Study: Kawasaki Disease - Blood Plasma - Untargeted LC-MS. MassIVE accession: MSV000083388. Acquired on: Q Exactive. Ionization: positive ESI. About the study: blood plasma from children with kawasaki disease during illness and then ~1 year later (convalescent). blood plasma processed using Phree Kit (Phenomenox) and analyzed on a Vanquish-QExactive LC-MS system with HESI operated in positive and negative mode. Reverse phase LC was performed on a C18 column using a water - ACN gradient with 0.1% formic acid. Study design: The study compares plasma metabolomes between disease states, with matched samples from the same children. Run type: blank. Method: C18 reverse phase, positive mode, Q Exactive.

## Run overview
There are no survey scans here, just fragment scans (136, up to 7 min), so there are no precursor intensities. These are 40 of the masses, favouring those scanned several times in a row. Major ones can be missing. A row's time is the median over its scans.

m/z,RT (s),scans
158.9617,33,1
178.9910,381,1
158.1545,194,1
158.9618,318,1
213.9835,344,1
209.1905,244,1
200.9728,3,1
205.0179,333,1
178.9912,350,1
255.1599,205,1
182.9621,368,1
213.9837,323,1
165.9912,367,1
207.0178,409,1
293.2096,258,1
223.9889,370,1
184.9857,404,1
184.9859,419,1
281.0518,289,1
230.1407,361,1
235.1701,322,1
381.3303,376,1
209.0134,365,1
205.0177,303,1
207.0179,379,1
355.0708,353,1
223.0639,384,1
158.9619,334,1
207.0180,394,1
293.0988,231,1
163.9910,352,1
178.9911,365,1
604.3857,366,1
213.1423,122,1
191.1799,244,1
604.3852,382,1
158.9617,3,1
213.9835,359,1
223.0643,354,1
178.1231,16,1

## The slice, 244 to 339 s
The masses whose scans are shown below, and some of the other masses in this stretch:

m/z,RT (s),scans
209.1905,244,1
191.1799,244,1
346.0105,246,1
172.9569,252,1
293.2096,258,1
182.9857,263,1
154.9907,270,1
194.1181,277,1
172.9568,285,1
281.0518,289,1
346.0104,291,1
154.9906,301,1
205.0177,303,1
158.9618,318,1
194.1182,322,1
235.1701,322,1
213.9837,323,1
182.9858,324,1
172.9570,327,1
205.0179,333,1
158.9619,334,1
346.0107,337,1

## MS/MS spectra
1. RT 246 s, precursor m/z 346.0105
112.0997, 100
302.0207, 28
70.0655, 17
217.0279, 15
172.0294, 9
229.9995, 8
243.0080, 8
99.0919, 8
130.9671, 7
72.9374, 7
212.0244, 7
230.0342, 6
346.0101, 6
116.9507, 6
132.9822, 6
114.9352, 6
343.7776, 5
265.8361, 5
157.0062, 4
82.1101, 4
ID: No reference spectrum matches. No formula scored well. Losses from the precursor: CO2 to 302.0207.

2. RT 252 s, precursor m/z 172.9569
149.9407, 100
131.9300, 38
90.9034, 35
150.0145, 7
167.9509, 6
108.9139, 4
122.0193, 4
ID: Likely inorganic or metal-containing ion.

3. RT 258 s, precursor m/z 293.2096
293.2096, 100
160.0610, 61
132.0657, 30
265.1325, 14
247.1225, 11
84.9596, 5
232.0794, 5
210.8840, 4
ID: Best ion formula, uncertain: C16H30NaO3+. This ion alone may not settle the call. Much of the strong signal is not assigned to this ion.

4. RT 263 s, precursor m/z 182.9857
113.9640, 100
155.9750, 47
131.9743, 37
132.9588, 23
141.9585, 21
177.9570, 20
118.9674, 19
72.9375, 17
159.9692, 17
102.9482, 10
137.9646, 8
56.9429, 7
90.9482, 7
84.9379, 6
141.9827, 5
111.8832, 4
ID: Likely inorganic or metal-containing ion.

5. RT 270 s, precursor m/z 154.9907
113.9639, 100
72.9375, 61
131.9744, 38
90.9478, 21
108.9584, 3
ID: Likely inorganic or metal-containing ion.

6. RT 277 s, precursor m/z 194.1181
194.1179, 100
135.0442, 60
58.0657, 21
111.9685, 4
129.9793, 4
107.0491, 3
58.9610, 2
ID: Best ion formula, uncertain: C11H16NO2+. This spectrum alone may not be enough to confirm it.
Possible structures for C11H16NO2 [M]+ (probability):
  (4-carboxyphenyl)methyl-trimethylazanium, C[N+](C)(C)Cc1ccc(C(=O)O)cc1: 41%
  (3-carboxyphenyl)methyl-trimethylazanium, C[N+](C)(C)Cc1cccc(C(=O)O)c1: 4%
  something else: 55%

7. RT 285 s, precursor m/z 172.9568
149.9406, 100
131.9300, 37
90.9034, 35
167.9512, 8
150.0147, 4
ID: Likely inorganic or metal-containing ion.

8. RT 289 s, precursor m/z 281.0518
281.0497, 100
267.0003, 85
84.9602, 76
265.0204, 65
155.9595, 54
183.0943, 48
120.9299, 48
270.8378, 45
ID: Likely siloxane background ion. This scan alone may not settle the call.

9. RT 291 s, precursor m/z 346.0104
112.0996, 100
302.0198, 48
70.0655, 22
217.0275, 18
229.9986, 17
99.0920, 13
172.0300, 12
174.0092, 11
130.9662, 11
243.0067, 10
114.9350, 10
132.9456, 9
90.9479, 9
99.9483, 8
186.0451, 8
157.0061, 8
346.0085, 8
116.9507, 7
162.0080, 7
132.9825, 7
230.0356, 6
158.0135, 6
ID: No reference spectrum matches. No formula scored well. Losses from the precursor: CO2 to 302.0198.

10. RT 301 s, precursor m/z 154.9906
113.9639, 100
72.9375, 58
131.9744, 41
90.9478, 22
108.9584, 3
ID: Likely inorganic or metal-containing ion.

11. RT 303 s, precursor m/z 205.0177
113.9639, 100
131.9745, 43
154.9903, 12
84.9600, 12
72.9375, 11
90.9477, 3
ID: Likely inorganic or metal-containing ion.

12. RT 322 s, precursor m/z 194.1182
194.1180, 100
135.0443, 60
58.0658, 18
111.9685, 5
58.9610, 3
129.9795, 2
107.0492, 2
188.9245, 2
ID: Tentatively (4-carboxyphenyl)methyl-trimethylazanium, C[N+](C)(C)Cc1ccc(C(=O)O)cc1 (C11H16NO2, [M]+).
Possible structures for C11H16NO2 [M]+ (probability):
  (4-carboxyphenyl)methyl-trimethylazanium, C[N+](C)(C)Cc1ccc(C(=O)O)cc1: 58%
  (3-carboxyphenyl)methyl-trimethylazanium, C[N+](C)(C)Cc1cccc(C(=O)O)c1: 6%
  something else: 36%

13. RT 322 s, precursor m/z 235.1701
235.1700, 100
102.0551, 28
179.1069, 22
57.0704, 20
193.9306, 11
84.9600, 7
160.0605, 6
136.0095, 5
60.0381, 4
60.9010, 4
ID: Best ion formula, uncertain: C15H23O2+.

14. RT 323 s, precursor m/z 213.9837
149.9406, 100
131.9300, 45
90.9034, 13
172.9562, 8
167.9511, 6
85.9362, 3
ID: Likely inorganic or metal-containing ion.

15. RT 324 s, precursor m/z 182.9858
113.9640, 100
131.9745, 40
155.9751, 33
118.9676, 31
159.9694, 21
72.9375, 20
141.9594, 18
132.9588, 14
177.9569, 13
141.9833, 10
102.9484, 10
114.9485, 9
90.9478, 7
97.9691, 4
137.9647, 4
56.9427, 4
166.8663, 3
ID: Likely inorganic or metal-containing ion.

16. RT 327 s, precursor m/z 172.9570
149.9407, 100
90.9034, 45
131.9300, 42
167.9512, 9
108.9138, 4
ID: Likely inorganic or metal-containing ion.

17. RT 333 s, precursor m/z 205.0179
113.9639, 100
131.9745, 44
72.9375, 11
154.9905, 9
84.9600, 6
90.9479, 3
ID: Likely inorganic or metal-containing ion.

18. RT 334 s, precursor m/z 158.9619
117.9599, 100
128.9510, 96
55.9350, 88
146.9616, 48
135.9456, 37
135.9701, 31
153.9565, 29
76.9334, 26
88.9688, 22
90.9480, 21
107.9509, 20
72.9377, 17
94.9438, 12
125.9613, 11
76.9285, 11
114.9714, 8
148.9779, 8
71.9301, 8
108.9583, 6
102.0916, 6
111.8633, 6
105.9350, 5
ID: Likely salt cluster ion.

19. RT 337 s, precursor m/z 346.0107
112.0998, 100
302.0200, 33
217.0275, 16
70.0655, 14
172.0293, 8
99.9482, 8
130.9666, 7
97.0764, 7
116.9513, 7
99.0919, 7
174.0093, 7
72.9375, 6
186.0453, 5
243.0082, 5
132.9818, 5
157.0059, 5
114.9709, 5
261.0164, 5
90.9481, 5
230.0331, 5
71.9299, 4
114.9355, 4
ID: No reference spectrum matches. Ranked ion formulas (unconfirmed): C9H13KN3O7S+, score 0.08. Losses from the precursor: CO2 to 302.0200.

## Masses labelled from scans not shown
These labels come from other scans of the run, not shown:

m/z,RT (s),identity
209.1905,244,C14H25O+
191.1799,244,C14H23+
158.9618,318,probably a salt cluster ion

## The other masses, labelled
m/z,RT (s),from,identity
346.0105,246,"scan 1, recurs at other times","unknown (perhaps background, or a peak's tail)"
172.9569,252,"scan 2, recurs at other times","probably an inorganic or metal-containing ion (perhaps background, or a peak's tail)"
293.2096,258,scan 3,tentatively C16H30NaO3+ (the spectrum may be mixed)
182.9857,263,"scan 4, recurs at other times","probably an inorganic or metal-containing ion (perhaps background, or a peak's tail)"
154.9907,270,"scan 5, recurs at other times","probably an inorganic or metal-containing ion (perhaps background, or a peak's tail)"
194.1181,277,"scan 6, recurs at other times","tentatively C11H16NO2+ (perhaps background, or a peak's tail)"
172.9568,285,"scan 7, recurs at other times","probably an inorganic or metal-containing ion (perhaps background, or a peak's tail)"
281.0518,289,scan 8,probably a siloxane background ion
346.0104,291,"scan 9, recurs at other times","unknown (perhaps background, or a peak's tail)"
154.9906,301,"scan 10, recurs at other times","probably an inorganic or metal-containing ion (perhaps background, or a peak's tail)"
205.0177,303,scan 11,probably an inorganic or metal-containing ion
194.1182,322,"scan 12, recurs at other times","tentatively (4-carboxyphenyl)methyl-trimethylazanium, C11H16NO2 [M]+, usually a lab contaminant (perhaps background, or a peak's tail)"
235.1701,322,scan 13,tentatively C15H23O2+
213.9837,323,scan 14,probably an inorganic or metal-containing ion
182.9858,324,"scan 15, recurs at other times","probably an inorganic or metal-containing ion (perhaps background, or a peak's tail)"
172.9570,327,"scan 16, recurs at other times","probably an inorganic or metal-containing ion (perhaps background, or a peak's tail)"
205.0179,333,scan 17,probably an inorganic or metal-containing ion
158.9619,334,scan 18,probably a salt cluster ion
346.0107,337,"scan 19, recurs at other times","unknown (perhaps background, or a peak's tail)"